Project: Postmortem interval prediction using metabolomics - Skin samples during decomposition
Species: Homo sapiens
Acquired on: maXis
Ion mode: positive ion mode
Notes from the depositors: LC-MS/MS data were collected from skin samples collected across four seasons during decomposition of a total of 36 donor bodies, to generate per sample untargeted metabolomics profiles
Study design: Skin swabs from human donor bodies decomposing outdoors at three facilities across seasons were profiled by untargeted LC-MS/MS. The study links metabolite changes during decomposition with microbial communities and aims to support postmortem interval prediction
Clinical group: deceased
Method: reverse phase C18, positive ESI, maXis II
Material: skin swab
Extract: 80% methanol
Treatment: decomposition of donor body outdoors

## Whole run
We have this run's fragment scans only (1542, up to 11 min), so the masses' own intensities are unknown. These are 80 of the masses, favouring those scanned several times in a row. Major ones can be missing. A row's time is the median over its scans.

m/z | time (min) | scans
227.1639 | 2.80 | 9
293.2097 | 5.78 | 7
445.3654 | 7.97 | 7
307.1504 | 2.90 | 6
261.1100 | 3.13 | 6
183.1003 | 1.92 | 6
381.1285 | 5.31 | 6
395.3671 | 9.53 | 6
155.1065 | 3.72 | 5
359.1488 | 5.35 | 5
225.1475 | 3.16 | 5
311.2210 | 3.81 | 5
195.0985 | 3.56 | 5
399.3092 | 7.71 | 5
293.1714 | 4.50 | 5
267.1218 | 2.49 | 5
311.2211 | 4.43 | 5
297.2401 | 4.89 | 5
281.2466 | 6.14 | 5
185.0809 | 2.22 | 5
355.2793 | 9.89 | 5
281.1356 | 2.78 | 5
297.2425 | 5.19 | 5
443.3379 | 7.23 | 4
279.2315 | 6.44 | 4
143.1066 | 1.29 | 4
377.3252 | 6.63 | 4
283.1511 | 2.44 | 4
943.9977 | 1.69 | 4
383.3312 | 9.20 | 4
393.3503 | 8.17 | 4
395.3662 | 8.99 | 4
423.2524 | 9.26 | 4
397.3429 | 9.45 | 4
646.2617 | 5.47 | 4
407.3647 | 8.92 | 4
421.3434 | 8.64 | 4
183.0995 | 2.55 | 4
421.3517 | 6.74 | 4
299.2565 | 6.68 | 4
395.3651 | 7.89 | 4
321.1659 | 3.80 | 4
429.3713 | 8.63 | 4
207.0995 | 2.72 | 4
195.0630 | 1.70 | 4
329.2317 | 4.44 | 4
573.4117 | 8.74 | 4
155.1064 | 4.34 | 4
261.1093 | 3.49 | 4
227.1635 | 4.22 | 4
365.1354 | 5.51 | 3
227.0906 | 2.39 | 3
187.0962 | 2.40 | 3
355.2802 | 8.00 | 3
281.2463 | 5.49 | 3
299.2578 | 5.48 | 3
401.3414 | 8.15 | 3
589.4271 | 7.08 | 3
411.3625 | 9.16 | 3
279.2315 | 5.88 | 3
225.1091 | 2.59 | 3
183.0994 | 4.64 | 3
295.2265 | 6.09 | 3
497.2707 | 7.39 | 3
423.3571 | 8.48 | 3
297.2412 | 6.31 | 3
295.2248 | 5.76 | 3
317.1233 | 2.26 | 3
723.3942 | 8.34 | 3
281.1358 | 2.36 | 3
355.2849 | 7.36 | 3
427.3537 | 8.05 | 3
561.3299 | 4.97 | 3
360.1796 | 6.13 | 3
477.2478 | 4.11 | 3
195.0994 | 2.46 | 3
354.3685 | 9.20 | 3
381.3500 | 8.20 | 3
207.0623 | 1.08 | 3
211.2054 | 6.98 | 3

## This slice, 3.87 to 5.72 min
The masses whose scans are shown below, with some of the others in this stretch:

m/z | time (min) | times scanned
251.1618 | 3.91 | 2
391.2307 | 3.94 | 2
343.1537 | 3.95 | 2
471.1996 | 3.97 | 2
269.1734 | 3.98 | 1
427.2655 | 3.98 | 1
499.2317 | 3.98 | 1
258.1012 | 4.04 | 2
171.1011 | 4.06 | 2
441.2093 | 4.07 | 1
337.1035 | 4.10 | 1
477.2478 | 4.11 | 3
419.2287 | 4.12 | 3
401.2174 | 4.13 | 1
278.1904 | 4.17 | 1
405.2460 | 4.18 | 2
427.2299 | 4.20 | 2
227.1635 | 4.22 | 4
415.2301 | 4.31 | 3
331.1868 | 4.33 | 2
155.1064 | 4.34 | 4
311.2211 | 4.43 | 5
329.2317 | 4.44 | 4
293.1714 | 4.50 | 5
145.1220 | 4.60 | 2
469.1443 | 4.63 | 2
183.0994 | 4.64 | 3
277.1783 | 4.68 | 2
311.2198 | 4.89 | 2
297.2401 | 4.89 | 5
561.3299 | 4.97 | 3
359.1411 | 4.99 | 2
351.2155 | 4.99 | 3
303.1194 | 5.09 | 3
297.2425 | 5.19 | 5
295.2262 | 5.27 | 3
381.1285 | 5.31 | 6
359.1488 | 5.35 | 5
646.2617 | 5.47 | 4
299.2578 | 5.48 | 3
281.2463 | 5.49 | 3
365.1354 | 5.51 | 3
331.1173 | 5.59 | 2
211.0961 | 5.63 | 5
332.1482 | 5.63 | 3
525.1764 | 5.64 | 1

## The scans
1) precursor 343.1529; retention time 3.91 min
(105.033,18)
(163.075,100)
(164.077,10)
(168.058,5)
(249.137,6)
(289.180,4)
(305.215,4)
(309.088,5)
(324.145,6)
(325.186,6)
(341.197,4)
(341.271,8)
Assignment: Assigned product ions: 163.075 C10H11O2+, 105.033 C7H5O+. Tentatively Di(propylene glycol) dibenzoate, CC(COCC(C)OC(=O)c1ccccc1)OC(=O)c1ccccc1 (C20H22O5, [M+H]+).
Chance of each structure for C20H22O5 [M+H]+:
- Di(propylene glycol) dibenzoate, CC(COCC(C)OC(=O)c1ccccc1)OC(=O)c1ccccc1 (54%)
- 2-(2-benzoyloxypropoxy)propyl benzoate, CC(COC(=O)c1ccccc1)OCC(C)OC(=O)c1ccccc1 (12%)
- 3-(3-benzoyloxypropoxy)propyl benzoate, O=C(OCCCOCCCOC(=O)c1ccccc1)c1ccccc1 (6%)
- something else (28%)

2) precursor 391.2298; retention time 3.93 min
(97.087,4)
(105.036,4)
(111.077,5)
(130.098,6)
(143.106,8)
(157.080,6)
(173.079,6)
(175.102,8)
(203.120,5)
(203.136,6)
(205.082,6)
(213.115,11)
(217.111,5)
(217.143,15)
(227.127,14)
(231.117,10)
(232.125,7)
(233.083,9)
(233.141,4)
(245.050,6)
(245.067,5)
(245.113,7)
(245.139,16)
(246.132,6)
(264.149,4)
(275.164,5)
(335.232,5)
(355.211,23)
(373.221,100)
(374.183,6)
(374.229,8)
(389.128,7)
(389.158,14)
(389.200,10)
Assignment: Best ion formula, uncertain: C19H35O8+.

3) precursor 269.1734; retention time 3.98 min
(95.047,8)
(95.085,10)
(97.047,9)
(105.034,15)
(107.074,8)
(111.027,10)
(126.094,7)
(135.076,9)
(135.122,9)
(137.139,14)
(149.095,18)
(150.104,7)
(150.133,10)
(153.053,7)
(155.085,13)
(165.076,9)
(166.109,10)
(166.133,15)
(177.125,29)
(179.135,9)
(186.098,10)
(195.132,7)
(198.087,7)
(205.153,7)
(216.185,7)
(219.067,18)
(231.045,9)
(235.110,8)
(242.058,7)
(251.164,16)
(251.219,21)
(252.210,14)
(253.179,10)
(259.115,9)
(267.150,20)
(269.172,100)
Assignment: Assigned ions: 251.164 C15H23O3+, 155.085 C12H11+, 149.095 C10H13O+, 105.034 C7H5O+. Best ion formula, uncertain: C15H25O4+.

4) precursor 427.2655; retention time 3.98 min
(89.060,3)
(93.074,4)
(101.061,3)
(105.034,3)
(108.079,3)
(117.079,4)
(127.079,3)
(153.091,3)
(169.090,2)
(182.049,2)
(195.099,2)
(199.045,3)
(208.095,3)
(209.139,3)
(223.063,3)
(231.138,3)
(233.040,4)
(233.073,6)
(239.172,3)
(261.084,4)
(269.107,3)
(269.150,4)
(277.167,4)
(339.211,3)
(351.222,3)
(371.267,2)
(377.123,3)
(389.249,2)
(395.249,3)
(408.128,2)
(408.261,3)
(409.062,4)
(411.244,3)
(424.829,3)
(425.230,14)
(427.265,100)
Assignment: By mass alone: 101.061 C5H9O2+, 89.060 C4H9O2+.

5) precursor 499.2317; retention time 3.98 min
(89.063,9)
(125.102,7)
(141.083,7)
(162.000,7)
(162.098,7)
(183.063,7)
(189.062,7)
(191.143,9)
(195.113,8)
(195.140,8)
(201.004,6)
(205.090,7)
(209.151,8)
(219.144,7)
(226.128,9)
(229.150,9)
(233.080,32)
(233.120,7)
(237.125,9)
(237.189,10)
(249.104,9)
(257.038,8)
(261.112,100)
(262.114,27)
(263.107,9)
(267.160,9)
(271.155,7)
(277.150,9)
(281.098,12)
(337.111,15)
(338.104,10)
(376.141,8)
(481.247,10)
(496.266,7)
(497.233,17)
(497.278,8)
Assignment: Best ion formula, uncertain: C26H36NaO8+. Another ion of the same compound would help confirm this.

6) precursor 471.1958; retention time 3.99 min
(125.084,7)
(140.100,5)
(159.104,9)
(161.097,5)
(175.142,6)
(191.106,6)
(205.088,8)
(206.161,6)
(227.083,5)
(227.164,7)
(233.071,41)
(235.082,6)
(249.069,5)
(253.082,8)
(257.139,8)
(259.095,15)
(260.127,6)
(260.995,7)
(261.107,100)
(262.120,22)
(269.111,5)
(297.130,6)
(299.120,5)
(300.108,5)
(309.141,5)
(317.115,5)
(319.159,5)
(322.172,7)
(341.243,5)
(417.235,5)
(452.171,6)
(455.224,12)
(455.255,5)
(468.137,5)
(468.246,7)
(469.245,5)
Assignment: Best ion formula, uncertain: C24H32NaO8+. A better scan would help confirm this. Much of the strong signal is not assigned to this ion.

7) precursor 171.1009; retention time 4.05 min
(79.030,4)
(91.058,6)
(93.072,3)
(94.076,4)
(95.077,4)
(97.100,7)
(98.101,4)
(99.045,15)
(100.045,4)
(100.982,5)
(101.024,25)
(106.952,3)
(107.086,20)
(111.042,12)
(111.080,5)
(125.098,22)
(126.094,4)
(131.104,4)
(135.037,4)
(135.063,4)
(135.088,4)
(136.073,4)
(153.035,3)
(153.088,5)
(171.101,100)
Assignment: Fragment formulas: 125.098 C8H13O+, 107.086 C8H11+, 101.024 C4H5O3+. Likely formula C9H14O3 ([M+H]+, ion C9H15O3+).

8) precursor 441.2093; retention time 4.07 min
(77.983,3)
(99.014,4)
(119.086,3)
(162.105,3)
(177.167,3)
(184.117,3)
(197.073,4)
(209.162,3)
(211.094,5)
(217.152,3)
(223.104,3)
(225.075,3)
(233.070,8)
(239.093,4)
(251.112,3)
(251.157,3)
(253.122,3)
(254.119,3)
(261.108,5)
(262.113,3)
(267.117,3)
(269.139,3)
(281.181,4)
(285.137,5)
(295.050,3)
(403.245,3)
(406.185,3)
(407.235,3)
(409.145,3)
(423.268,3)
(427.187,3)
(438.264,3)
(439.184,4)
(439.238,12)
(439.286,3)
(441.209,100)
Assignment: Best ion formula, uncertain: C20H34NaO9+. Another ion of the same compound would help confirm this.

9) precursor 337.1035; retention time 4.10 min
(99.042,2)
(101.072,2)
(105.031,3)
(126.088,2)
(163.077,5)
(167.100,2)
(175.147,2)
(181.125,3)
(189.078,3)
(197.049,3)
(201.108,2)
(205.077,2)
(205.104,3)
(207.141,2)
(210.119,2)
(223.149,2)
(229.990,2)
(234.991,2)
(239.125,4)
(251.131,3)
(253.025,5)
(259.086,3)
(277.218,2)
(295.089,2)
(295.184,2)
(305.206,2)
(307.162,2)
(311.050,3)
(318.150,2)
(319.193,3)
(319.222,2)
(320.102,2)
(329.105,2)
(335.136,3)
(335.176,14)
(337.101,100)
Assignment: Best ion formula, uncertain: C18H18NaO5+. Another ion of the same compound would help confirm this.

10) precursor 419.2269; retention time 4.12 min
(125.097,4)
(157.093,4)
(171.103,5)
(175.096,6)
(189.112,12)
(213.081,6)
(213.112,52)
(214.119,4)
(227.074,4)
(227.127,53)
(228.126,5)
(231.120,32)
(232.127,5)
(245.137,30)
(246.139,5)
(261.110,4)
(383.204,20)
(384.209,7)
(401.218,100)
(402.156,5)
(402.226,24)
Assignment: Fragments: 401.218 C20H33O8+, 383.204 C20H31O7+, 245.137 C12H21O5+, 227.127 C12H19O4+, 213.112 C11H17O4+, 189.112 C9H17O4+. Best ion formula, uncertain: C20H35O9+.

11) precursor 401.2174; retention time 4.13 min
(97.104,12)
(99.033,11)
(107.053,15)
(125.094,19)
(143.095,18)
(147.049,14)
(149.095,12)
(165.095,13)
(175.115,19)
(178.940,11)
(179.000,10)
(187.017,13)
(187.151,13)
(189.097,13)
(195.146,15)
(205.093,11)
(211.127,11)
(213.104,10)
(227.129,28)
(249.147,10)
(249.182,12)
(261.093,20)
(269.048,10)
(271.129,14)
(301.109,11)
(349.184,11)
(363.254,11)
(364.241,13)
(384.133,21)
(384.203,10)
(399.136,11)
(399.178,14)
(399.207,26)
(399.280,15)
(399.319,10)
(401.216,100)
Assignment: Best ion formula, uncertain: C20H33O8+. Another ion of the same compound would help confirm this. Much of the strong signal is not assigned to this ion.

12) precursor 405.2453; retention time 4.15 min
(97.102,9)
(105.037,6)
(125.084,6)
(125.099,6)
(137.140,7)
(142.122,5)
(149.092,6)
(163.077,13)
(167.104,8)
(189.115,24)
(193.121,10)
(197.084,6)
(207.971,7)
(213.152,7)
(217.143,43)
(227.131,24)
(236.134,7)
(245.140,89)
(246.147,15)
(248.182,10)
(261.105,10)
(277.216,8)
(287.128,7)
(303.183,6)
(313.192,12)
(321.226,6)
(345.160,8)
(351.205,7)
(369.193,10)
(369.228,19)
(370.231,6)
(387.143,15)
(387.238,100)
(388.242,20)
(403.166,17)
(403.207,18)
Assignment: Best ion formula, uncertain: C20H37O8+.

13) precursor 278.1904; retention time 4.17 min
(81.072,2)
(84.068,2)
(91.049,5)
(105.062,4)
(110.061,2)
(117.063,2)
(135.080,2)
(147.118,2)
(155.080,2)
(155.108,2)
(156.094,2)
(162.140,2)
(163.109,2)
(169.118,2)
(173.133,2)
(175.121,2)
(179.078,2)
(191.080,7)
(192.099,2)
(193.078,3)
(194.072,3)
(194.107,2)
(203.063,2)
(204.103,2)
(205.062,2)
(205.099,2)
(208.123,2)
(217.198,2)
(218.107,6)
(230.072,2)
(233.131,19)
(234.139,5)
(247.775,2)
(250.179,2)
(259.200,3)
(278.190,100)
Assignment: Peaks explained: 233.131 C18H17+, 205.099 C16H13+, 173.133 C13H17+, 147.118 C11H15+. Best ion formula, uncertain: C20H24N+.

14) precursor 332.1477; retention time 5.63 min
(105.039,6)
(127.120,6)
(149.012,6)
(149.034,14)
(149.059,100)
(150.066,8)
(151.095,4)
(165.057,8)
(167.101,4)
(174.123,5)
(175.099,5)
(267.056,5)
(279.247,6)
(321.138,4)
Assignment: Composition C18H22NO5+; not identified further. A better scan would help confirm this.

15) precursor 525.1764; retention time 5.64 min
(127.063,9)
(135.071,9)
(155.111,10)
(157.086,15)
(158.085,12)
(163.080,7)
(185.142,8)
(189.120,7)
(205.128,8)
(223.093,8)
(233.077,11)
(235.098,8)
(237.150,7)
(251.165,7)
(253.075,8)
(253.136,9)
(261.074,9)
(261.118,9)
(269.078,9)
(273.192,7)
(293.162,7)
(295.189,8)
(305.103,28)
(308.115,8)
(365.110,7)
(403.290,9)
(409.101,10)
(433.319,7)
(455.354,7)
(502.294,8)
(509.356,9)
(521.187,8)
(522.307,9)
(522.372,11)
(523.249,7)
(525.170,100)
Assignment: Best ion formula, uncertain: C26H30NaO10+. Another ion of the same compound would help confirm this.

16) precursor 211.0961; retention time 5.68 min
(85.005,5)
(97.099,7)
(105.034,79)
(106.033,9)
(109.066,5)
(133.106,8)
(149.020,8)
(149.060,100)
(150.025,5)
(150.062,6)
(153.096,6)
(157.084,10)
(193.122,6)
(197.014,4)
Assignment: [M+H]+ of C11H14O4, probably 2-(2-Hydroxyethoxy)ethyl benzoate, O=C(OCCOCCO)c1ccccc1. Likely class: Benzene and substituted derivatives. A better scan would help confirm this.
Chance of each structure for C11H14O4 [M+H]+:
- 2-(2-Hydroxyethoxy)ethyl benzoate, O=C(OCCOCCO)c1ccccc1 (77%)
- something else (23%)

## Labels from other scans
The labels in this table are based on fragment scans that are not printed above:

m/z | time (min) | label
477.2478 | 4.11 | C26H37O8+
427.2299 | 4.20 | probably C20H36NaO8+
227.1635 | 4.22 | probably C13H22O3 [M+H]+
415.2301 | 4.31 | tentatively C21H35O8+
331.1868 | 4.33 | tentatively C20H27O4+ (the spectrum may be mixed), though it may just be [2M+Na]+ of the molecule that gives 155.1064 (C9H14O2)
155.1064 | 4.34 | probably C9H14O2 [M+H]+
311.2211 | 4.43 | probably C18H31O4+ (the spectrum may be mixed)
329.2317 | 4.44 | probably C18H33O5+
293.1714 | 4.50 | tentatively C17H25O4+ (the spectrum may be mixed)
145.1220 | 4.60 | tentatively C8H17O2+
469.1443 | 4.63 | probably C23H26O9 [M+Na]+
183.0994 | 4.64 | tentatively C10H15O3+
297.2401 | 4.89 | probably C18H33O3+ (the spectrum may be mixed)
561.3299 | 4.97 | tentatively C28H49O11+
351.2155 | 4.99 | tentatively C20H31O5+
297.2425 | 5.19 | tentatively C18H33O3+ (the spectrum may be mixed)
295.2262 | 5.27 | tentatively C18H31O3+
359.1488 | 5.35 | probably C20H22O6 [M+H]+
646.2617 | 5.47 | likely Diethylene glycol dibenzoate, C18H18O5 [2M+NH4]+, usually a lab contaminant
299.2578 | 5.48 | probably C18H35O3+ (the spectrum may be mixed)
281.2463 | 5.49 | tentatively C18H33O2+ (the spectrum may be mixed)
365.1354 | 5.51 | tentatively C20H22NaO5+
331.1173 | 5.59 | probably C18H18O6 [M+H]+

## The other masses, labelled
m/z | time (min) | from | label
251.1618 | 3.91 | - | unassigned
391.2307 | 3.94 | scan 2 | tentatively C19H35O8+
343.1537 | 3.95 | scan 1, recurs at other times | tentatively Di(propylene glycol) dibenzoate, C20H22O5 [M+H]+, usually a lab contaminant (perhaps background, or a peak's tail)
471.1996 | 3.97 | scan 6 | tentatively C24H32NaO8+ (the spectrum may be mixed)
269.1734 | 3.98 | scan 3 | tentatively C15H25O4+
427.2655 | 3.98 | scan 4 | unassigned
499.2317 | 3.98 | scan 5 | tentatively C26H36NaO8+
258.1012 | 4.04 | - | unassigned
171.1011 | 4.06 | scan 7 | probably C9H14O3 [M+H]+
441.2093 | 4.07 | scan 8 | tentatively C20H34NaO9+
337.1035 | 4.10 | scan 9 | tentatively C18H18NaO5+
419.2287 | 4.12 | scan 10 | tentatively C20H35O9+
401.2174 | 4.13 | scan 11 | tentatively C20H33O8+ (the spectrum may be mixed)
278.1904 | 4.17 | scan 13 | tentatively C20H24N+
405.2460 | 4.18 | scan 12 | tentatively C20H37O8+
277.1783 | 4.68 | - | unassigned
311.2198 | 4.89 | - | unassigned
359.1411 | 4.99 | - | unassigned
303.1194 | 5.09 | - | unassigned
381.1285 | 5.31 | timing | probably [M+Na]+ of the molecule that gives 359.1488 (C20H22O6)
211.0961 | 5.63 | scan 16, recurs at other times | likely 2-(2-Hydroxyethoxy)ethyl benzoate, C11H14O4 [M+H]+, usually a lab contaminant (perhaps background, or a peak's tail)
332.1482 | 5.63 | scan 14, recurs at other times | probably C18H22NO5+ (perhaps background, or a peak's tail)
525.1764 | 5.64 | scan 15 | tentatively C26H30NaO10+

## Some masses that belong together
- At 5.35 min, 2 masses probably come from one molecule, C20H22O6: 359.1488 [M+H]+ and 381.1285 [M+Na]+.